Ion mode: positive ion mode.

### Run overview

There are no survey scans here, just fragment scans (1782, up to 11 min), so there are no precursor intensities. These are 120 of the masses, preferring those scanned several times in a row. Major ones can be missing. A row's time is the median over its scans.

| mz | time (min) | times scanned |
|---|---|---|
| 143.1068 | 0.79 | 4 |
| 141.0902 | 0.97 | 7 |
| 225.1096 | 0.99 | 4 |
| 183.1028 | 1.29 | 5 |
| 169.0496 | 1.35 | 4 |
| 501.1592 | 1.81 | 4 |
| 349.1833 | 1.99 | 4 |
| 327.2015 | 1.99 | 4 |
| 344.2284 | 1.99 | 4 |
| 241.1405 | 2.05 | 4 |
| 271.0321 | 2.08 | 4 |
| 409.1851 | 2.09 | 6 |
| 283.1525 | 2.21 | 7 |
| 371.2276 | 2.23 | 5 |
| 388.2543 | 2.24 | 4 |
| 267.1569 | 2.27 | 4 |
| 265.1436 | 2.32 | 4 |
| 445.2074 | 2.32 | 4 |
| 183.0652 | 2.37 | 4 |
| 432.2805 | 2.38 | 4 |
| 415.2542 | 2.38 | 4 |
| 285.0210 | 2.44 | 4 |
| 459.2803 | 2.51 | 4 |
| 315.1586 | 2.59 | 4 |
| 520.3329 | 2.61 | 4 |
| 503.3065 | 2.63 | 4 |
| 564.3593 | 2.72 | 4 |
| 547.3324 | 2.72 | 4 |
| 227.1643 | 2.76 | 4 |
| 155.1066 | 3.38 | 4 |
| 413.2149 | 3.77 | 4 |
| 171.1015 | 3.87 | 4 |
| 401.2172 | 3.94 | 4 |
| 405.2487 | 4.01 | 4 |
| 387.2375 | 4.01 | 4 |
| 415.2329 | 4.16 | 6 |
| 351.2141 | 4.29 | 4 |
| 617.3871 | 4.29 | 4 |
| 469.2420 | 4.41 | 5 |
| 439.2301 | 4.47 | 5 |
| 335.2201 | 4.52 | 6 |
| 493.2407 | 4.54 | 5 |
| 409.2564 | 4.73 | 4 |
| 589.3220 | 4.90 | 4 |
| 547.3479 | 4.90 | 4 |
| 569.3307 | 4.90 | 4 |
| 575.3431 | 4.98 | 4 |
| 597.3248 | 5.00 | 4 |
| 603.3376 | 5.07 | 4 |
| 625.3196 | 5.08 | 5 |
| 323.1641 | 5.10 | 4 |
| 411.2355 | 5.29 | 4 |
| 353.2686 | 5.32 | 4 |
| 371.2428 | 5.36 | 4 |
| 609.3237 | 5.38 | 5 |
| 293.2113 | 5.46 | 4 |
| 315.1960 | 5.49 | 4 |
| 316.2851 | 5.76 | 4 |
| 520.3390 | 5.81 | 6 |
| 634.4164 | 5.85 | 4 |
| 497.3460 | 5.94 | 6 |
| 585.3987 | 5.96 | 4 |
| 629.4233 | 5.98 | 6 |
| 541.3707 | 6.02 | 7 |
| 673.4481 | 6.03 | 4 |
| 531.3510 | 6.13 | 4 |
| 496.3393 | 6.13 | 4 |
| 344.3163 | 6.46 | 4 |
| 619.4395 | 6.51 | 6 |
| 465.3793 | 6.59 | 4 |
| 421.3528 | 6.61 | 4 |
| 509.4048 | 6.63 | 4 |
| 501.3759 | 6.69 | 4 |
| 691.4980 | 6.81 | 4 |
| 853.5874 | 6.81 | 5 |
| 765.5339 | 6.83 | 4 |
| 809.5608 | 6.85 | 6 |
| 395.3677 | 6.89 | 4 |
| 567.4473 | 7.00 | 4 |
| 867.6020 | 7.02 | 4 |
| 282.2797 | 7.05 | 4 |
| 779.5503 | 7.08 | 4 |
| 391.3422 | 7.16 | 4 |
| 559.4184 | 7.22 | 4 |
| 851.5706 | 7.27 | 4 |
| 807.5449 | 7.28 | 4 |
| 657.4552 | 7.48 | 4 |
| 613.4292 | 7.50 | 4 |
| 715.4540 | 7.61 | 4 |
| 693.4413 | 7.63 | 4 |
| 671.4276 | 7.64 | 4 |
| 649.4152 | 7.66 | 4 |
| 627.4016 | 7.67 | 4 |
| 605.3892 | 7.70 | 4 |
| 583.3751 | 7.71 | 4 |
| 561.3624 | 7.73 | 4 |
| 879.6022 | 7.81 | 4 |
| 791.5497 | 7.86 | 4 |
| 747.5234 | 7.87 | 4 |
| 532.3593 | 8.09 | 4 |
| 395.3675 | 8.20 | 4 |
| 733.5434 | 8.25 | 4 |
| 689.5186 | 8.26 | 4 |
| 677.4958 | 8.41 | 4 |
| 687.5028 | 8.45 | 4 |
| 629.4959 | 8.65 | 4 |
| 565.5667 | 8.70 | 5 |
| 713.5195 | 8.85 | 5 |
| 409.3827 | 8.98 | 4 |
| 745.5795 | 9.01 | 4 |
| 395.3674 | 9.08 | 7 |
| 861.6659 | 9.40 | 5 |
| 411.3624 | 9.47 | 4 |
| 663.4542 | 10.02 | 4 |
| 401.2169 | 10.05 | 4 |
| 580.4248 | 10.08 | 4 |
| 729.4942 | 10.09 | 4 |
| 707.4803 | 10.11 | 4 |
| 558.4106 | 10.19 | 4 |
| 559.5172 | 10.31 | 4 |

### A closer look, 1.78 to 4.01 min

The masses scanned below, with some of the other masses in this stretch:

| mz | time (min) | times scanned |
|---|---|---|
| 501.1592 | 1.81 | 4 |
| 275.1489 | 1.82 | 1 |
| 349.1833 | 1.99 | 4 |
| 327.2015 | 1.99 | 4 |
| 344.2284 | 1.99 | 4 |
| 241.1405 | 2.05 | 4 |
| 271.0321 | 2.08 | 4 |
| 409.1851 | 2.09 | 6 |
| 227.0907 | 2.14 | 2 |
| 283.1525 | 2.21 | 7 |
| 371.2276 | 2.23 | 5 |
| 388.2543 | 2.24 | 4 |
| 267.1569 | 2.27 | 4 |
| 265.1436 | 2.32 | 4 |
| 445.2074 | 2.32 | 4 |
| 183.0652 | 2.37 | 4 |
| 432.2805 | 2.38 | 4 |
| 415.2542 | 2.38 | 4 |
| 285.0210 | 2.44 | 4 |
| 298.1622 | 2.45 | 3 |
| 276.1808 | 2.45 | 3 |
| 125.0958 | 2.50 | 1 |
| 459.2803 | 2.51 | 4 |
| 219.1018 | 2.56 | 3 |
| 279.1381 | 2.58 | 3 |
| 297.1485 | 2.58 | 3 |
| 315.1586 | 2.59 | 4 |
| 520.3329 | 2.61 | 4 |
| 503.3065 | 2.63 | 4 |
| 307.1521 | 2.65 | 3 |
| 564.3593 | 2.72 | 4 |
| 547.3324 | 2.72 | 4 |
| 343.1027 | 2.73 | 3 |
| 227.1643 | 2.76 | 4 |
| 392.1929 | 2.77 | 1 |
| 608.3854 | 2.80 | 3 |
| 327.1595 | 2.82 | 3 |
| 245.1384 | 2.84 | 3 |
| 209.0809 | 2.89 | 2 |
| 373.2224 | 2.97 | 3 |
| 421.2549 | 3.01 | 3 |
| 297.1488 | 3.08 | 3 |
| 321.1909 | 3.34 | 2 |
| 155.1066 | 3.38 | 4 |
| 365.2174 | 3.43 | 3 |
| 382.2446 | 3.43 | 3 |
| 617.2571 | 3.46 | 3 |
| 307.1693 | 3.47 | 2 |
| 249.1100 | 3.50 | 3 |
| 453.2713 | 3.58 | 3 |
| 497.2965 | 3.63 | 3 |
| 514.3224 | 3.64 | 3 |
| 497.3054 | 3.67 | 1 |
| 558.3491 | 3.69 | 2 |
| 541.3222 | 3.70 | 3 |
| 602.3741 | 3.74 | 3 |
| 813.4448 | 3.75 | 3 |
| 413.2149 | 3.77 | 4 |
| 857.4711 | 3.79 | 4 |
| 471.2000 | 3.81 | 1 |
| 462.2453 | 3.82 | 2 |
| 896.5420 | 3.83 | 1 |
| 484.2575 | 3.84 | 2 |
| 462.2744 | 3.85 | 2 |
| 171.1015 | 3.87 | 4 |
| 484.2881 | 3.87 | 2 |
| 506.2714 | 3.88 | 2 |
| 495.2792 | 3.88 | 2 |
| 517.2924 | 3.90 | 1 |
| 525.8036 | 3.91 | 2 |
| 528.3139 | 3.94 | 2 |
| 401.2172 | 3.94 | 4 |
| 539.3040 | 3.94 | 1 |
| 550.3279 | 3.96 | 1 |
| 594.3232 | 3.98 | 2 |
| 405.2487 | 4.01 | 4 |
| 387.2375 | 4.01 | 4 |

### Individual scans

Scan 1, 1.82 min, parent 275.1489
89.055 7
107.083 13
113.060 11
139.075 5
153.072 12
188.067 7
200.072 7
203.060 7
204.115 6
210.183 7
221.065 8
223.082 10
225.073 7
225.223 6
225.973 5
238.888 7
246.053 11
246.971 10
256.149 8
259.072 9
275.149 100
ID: Tentative composition C13H23O6+. Another ion of the same compound would help confirm this.

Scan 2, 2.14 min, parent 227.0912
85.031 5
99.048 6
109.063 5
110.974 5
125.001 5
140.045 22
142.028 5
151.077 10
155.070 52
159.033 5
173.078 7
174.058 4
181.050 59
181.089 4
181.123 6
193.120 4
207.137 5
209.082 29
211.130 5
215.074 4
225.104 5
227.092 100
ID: Ion C11H15O5+, likely [M+H]+ of C11H14O5; structure open. (p = 0.91).
Assigned peaks:
m/z 227.092 C11H15O5+ (precursor)
m/z 181.050 C9H9O4+ loss of C2H6O
m/z 155.070 C8H11O3+ loss of C3H4O2
Candidates for C11H14O5 [M+H]+, with the chance of each:
COc1cc(C(=O)CCO)cc(OC)c1O: 0.32
3-hydroxy-1-(2-hydroxy-4,5-dimethoxyphenyl)propan-1-one, COc1cc(O)c(C(=O)CCO)cc1OC: 0.15
3-hydroxy-1-(3-hydroxy-4,5-dimethoxyphenyl)propan-1-one, COc1cc(C(=O)CCO)cc(O)c1OC: 0.06
3-hydroxy-1-(2-hydroxy-4,6-dimethoxyphenyl)propan-1-one, COc1cc(O)c(C(=O)CCO)c(OC)c1: 0.03
not listed: 0.44

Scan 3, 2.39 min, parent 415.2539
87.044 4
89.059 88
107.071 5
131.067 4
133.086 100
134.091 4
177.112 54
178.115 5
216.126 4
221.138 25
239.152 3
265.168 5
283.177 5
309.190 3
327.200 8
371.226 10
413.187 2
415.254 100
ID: Composition C18H39O10+; not identified further. (p = 0.99).
Assigned peaks:
m/z 415.254 C18H39O10+ (precursor)
m/z 371.226 C16H35O9+ loss of C2H4O
m/z 327.200 C14H31O8+ loss of C4H8O2
m/z 221.138 C10H21O5+
m/z 177.112 C8H17O4+
m/z 133.086 C6H13O3+
m/z 89.059 C4H9O2+
m/z 87.044 C4H7O2+

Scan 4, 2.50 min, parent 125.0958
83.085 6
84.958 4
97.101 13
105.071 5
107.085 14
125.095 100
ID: Composition C8H13O+; not identified further. (p = 0.91).
Assigned peaks:
m/z 125.095 C8H13O+ (precursor)
m/z 107.085 C8H11+ loss of H2O
m/z 97.101 C7H13+ loss of CO
m/z 83.085 C6H11+ loss of C2H2O

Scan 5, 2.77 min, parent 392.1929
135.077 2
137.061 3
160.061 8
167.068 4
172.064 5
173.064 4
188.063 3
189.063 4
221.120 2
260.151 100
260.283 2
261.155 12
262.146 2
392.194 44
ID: Ion C18H26N5O5+, likely [M+H]+ of C18H25N5O5; structure open. (p = 0.94).
Assigned peaks:
m/z 392.194 C18H26N5O5+ (precursor)
m/z 260.151 C13H18N5O+
Candidates for C18H25N5O5 [M+H]+, with the chance of each:
CCCCCC(O)c1cnc2c3ncn(C4OC(CO)C(O)C4O)c3ncn12 (in silico): 0.19
CCCCCC(O)C#Cc1nc(N)c2ncn(C3OC(CO)C(O)C3O)c2n1: 0.12
not listed: 0.69

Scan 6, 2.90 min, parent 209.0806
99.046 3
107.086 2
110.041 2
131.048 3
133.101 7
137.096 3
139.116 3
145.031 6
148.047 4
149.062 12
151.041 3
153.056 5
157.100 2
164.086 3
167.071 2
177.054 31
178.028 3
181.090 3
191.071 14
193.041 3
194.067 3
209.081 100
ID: Composition C11H13O4+; not identified further. (p = 0.99).
Assigned peaks:
m/z 209.081 C11H13O4+ (precursor)
m/z 191.071 C11H11O3+ loss of H2O
m/z 177.054 C10H9O3+ loss of CH4O
m/z 167.071 C9H11O3+ loss of C2H2O
m/z 137.096 C9H13O+ loss of C2O3
m/z 131.048 C9H7O+ loss of C2H6O3
m/z 107.086 C8H11+
Candidates for C11H12O4 [M+H]+, with the chance of each:
Methyl ferulate, COC(=O)C=Cc1ccc(O)c(OC)c1: 0.34
not listed: 0.66

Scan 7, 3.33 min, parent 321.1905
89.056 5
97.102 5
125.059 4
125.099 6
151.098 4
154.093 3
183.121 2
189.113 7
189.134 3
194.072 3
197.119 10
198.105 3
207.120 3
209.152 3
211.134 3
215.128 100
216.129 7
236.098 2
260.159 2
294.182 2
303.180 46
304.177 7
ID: Ion C15H29O7+, likely [M+H]+ of C15H28O7; structure open. (p = 0.94).
Assigned peaks:
m/z 303.180 C15H27O6+ loss of H2O
m/z 215.128 C11H19O4+
m/z 189.113 C9H17O4+
m/z 125.059 C7H9O2+
m/z 97.102 C7H13+
Candidates for C15H28O7 [M+H]+, with the chance of each:
O=C(O)CCCCCCCC(=O)OCCOCCOCCO (in silico): 0.20
O=C(CCCCCCCC(=O)OCCOCCO)OCCO (in silico): 0.03
not listed: 0.77

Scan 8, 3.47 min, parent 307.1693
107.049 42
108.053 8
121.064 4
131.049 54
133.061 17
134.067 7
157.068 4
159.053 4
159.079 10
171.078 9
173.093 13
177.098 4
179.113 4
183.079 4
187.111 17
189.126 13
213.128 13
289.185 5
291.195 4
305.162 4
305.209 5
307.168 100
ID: Composition C21H23O2+; not identified further. May be an in-source fragment. (p = 0.93).
Assigned peaks:
m/z 307.168 C21H23O2+ (precursor)
m/z 213.128 C15H17O+ loss of C6H6O
m/z 187.111 C13H15O+
m/z 183.079 C13H11O+
m/z 131.049 C9H7O+
m/z 121.064 C8H9O+
m/z 107.049 C7H7O+

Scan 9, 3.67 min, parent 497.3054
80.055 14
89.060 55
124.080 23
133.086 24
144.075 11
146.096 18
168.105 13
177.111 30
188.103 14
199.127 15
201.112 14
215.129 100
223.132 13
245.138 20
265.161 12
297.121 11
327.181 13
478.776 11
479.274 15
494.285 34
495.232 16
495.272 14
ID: Small ions: 133.086 C6H13O3+, 89.060 C4H9O2+. Commonly read as 133.086 (polyethylene glycol unit), 89.060 (polyethylene glycol unit), though other structures fit. No formula scored well. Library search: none.

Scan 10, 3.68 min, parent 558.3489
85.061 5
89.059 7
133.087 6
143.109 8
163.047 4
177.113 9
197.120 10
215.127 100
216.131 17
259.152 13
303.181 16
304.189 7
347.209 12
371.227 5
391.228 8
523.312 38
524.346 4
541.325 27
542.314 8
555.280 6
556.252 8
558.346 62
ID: Ion C25H52NO12+, likely [M+NH4]+ of C25H48O12; structure open. (p = 0.93).
Assigned peaks:
m/z 558.346 C25H52NO12+ (precursor)
m/z 523.312 C25H47O11+ loss of H2O + NH3
m/z 371.227 C16H35O9+
m/z 303.181 C15H27O6+
m/z 215.127 C11H19O4+
m/z 177.113 C8H17O4+
m/z 133.087 C6H13O3+
m/z 89.059 C4H9O2+
Candidates for C25H48O12 [M+NH4]+, with the chance of each:
O=C(O)CCCCCCCC(=O)OCCOCCOCCOCCOCCOCCOCCOCCO (in silico): 0.15
O=C(CCCCCCCC(=O)OCCOCCOCCOCCO)OCCOCCOCCOCCO (in silico): 0.06
not listed: 0.79

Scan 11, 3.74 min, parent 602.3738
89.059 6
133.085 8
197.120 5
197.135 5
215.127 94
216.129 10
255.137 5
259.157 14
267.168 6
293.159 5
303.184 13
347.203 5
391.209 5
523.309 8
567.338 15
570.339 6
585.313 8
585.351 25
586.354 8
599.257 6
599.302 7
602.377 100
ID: Ion C27H56NO13+, likely [M+NH4]+ of C27H52O13; structure open. (p = 0.91).
Assigned peaks:
m/z 602.377 C27H56NO13+ (precursor)
m/z 567.338 C27H51O12+ loss of H2O + NH3
m/z 293.159 C13H25O7+
m/z 259.157 C16H21NO2+•
m/z 255.137 C17H19O2+
m/z 215.127 C11H19O4+
m/z 133.085 C6H13O3+
m/z 89.059 C4H9O2+
Candidates for C27H52O13 [M+NH4]+, with the chance of each:
O=C(O)CCCCCCCC(=O)OCCOCCOCCOCCOCCOCCOCCOCCOCCO (in silico): 0.19
not listed: 0.81

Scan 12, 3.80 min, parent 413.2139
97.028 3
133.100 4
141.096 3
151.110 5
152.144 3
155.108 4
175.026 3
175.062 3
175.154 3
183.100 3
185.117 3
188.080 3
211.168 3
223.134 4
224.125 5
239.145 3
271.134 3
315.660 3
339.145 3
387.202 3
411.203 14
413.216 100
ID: Tentative composition C19H34NaO8+. Another ion of the same compound would help confirm this.

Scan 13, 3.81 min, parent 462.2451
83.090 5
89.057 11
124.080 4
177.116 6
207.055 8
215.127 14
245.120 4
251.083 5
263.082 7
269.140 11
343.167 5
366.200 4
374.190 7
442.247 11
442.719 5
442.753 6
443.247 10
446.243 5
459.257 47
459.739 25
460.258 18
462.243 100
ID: No formula scored well. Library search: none.

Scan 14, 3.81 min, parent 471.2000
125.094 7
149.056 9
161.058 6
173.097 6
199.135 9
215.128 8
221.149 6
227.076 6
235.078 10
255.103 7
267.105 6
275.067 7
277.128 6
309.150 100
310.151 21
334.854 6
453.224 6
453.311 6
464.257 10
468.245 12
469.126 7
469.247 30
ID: Composition C26H31O8+; not identified further. A better scan would help confirm this.

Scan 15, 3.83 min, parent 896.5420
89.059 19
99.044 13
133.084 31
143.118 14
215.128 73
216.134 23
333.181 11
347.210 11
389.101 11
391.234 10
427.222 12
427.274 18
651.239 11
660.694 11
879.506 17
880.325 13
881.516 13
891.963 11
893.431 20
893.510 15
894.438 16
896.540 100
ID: Small ions: 143.118 C7H15N2O+, 99.044 C5H7O2+. No formula scored well. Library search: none.

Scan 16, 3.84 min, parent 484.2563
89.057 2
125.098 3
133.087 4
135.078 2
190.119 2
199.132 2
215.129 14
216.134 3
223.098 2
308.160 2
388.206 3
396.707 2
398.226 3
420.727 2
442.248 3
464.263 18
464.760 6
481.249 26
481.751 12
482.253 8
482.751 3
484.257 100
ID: No formula scored well. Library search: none.

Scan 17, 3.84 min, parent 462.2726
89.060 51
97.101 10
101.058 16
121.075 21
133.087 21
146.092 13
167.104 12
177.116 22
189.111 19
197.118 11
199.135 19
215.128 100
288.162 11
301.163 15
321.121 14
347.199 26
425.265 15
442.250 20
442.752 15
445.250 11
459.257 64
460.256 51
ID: Small ions: 97.101 C7H13+, 89.060 C4H9O2+. Commonly read as 89.060 (polyethylene glycol unit), though other structures fit. No formula scored well. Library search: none.

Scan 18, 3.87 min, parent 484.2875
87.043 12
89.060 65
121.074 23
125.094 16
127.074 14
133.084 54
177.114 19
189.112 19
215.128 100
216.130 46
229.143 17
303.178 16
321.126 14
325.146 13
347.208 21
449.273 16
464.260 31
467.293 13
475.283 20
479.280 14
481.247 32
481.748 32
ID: Small ions: 89.060 C4H9O2+. Commonly read as 89.060 (polyethylene glycol unit), though other structures fit. No formula scored well. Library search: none.

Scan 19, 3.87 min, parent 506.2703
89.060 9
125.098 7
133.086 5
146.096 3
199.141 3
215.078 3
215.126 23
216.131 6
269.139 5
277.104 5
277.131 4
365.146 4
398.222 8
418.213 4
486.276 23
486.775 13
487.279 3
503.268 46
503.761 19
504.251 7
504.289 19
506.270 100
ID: Small ions: 146.096 C10H12N+, 133.086 C6H13O3+, 89.060 C4H9O2+. Commonly read as 89.060 (polyethylene glycol unit), though other structures fit. No formula scored well. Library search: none.

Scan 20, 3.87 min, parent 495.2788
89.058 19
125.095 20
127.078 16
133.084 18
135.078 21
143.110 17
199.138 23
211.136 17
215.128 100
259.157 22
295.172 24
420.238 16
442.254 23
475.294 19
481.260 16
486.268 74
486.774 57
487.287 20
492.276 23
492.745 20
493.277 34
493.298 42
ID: Tentative composition C23H43O11+. A better scan would help confirm this. Much of the strong signal is not assigned to this ion.

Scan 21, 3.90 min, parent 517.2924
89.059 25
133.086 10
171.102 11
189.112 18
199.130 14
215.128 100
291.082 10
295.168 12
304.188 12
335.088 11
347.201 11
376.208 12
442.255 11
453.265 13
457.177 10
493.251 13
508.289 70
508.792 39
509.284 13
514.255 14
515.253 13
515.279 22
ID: Small ions: 171.102 C9H15O3+, 133.086 C6H13O3+, 89.059 C4H9O2+. Commonly read as 89.059 (polyethylene glycol unit), though other structures fit. No formula scored well. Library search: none.

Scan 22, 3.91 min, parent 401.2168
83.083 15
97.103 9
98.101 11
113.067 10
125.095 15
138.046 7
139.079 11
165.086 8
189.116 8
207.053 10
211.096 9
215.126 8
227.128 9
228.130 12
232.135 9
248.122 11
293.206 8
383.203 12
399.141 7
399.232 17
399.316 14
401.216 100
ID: Tentative composition C20H33O8+. A better scan would help confirm this.

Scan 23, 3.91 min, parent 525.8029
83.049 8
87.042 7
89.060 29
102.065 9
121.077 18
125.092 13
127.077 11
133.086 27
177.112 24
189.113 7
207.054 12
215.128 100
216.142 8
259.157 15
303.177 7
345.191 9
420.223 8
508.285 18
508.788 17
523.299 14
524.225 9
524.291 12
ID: Small ions: 133.086 C6H13O3+, 89.060 C4H9O2+, 83.049 C5H7O+. Commonly read as 133.086 (polyethylene glycol unit), 89.060 (polyethylene glycol unit), though other structures fit. No formula scored well. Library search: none.

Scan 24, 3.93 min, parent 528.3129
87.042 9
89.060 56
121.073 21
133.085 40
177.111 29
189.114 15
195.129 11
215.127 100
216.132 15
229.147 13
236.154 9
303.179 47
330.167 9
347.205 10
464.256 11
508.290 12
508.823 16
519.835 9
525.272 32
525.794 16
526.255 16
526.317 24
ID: Tentative composition C22H46N3O11+. (p = 0.58).
Assigned peaks:
m/z 229.147 C15H19NO+•
m/z 215.127 C11H19O4+
m/z 177.111 C8H17O4+
m/z 133.085 C6H13O3+
m/z 89.060 C4H9O2+
Candidates for C22H45N3O11 [M+H]+, with the chance of each:
[N-]=[N+]=NCCOCCOCCOCCOCCOCCOCCOCCOCCOCCOCCO: 0.43
not listed: 0.57

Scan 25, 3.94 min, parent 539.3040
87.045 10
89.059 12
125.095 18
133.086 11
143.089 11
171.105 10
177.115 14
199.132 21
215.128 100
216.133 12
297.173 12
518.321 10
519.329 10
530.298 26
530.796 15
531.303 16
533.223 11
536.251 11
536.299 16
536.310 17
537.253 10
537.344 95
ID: Small ions: 133.086 C6H13O3+, 89.059 C4H9O2+. No formula scored well. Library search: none.

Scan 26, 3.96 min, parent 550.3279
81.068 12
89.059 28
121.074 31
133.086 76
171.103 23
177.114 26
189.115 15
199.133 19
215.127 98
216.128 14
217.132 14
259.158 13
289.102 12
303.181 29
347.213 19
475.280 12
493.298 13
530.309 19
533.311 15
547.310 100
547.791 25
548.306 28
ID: Small ions: 133.086 C6H13O3+. Commonly read as 133.086 (polyethylene glycol unit), though other structures fit. No formula scored well. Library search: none.

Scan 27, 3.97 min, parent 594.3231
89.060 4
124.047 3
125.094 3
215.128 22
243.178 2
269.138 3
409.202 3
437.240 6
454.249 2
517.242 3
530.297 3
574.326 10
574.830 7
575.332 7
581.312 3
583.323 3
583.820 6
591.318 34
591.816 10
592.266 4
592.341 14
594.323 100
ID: Tentative composition C24H49N3NaO12+. Another ion of the same compound would help confirm this.

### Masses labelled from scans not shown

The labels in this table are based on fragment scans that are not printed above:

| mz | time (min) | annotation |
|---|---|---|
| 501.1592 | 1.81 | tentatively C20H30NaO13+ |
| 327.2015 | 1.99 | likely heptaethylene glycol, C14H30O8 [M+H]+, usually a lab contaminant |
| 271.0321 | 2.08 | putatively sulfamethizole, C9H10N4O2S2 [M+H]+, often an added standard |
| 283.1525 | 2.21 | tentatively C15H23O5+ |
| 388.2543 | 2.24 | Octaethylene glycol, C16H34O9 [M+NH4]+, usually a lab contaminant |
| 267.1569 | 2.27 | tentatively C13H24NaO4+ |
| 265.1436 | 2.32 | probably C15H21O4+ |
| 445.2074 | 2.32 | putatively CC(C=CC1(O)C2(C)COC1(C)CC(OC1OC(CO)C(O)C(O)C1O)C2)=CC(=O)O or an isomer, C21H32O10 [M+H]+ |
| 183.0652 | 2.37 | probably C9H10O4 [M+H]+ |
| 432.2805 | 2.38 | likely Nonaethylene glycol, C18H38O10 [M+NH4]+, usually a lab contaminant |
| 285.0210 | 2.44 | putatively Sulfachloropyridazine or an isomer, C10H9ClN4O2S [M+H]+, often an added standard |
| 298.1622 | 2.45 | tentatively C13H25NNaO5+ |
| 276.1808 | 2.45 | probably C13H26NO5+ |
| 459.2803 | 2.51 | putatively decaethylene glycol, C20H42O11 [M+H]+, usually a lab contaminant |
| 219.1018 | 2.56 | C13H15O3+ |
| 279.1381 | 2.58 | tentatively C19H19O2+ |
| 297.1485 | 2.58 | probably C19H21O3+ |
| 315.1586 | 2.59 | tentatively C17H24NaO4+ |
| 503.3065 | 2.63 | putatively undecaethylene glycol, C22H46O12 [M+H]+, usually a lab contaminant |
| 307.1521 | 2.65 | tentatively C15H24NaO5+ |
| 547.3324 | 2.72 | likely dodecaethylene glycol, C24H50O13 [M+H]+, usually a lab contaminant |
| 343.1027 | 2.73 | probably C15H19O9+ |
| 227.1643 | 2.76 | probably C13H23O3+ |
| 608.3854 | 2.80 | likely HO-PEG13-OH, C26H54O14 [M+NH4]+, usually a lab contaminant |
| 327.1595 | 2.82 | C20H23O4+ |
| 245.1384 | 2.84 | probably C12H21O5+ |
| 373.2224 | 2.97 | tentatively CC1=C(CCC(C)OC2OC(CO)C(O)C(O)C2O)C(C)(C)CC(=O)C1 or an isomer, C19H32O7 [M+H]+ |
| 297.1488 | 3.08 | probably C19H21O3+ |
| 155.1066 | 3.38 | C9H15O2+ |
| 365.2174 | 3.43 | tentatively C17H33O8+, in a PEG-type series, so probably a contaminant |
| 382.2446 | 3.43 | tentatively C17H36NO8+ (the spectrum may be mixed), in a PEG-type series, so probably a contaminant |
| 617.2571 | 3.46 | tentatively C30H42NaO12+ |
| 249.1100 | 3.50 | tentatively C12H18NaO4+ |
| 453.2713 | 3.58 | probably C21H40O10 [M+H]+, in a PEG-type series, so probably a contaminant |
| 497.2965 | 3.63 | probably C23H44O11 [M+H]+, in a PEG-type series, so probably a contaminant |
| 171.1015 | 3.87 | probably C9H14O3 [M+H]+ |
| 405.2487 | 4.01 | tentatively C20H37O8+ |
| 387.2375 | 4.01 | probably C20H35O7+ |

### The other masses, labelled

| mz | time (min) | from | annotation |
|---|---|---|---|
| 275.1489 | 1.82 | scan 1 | tentatively C13H23O6+ |
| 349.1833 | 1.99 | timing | probably [M+Na]+ of the molecule that gives 327.2015 (likely heptaethylene glycol), usually a lab contaminant |
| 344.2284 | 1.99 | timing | probably [M+NH4]+ of the molecule that gives 327.2015 (likely heptaethylene glycol), usually a lab contaminant |
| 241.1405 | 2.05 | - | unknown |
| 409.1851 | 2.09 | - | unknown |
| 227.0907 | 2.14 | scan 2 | probably C11H14O5 [M+H]+ |
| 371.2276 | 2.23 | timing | probably [M+H]+ of the molecule that gives 388.2543 (Octaethylene glycol), usually a lab contaminant |
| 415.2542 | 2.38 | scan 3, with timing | probably [M+H]+ of the molecule that gives 432.2805 (likely Nonaethylene glycol), usually a lab contaminant |
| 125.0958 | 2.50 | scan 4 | C8H13O+ |
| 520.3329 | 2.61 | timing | probably [M+NH4]+ of the molecule that gives 503.3065 (putatively undecaethylene glycol), usually a lab contaminant |
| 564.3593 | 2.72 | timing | probably [M+NH4]+ of the molecule that gives 547.3324 (likely dodecaethylene glycol), usually a lab contaminant |
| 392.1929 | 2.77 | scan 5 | probably C18H25N5O5 [M+H]+ |
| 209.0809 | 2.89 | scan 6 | C11H13O4+ |
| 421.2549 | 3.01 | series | likely an ethoxylated polymer, in a series with steps of C2H4O |
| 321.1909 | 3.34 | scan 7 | probably C15H28O7 [M+H]+, in a PEG-type series, so probably a contaminant |
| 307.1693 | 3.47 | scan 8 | probably C21H23O2+ |
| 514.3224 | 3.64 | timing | probably [M+NH4]+ of the molecule that gives 497.2965 (C23H44O11), in a PEG-type series, so probably a contaminant |
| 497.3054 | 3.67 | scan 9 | unknown |
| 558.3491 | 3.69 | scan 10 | probably C25H48O12 [M+NH4]+, in a PEG-type series, so probably a contaminant |
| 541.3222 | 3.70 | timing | probably [M+H]+ of the molecule that gives 558.3491 (C25H48O12), in a PEG-type series, so probably a contaminant |
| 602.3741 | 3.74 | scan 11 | probably C27H52O13 [M+NH4]+, in a PEG-type series, so probably a contaminant |
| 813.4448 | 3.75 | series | likely an ethoxylated polymer, in a series with steps of C2H4O |
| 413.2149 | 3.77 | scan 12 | tentatively C19H34NaO8+ |
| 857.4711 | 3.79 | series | likely an ethoxylated polymer, in a series with steps of C2H4O |
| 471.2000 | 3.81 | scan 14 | probably C26H31O8+ |
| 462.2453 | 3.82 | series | likely an ethoxylated polymer, in a series with steps of C2H4O |
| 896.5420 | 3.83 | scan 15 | unknown |
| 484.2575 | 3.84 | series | likely an ethoxylated polymer, in a series with steps of C2H4O |
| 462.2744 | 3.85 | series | likely an ethoxylated polymer, in a series with steps of C2H4O |
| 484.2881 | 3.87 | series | likely an ethoxylated polymer, in a series with steps of C2H4O |
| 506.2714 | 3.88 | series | likely an ethoxylated polymer, in a series with steps of C2H4O |
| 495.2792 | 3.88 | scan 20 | tentatively C23H43O11+ (the spectrum may be mixed) |
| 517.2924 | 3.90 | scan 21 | unknown |
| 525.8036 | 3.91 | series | likely an ethoxylated polymer, in a series with steps of C2H4O |
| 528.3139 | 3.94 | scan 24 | tentatively C22H46N3O11+ |
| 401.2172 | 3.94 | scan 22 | tentatively C20H33O8+ |
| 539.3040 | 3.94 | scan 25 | unknown |
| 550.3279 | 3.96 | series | likely an ethoxylated polymer, in a series with steps of C2H4O |
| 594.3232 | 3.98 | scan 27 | tentatively C24H49N3NaO12+ |

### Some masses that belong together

- At 1.99 min, 3 masses probably come from one molecule, likely heptaethylene glycol (C14H30O8), usually a lab contaminant: 327.2015 [M+H]+, 349.1833 [M+Na]+ and 344.2284 [M+NH4]+.
- At 2.24 min, 2 masses probably come from one molecule, Octaethylene glycol (C16H34O9), usually a lab contaminant: 388.2543 [M+NH4]+ and 371.2276 [M+H]+.
- At 2.38 min, 2 masses probably come from one molecule, likely Nonaethylene glycol (C18H38O10), usually a lab contaminant: 432.2805 [M+NH4]+ and 415.2542 [M+H]+.
- At 2.63 min, 2 masses probably come from one molecule, putatively undecaethylene glycol (C22H46O12), usually a lab contaminant: 503.3065 [M+H]+ and 520.3329 [M+NH4]+.
- At 2.72 min, 2 masses probably come from one molecule, likely dodecaethylene glycol (C24H50O13), usually a lab contaminant: 547.3324 [M+H]+ and 564.3593 [M+NH4]+.
- At 3.63 min, 2 masses probably come from one molecule, C23H44O11, in a PEG-type series, so probably a contaminant: 497.2965 [M+H]+ and 514.3224 [M+NH4]+.
- At 3.69 min, 2 masses probably come from one molecule, C25H48O12, in a PEG-type series, so probably a contaminant: 558.3491 [M+NH4]+ and 541.3222 [M+H]+.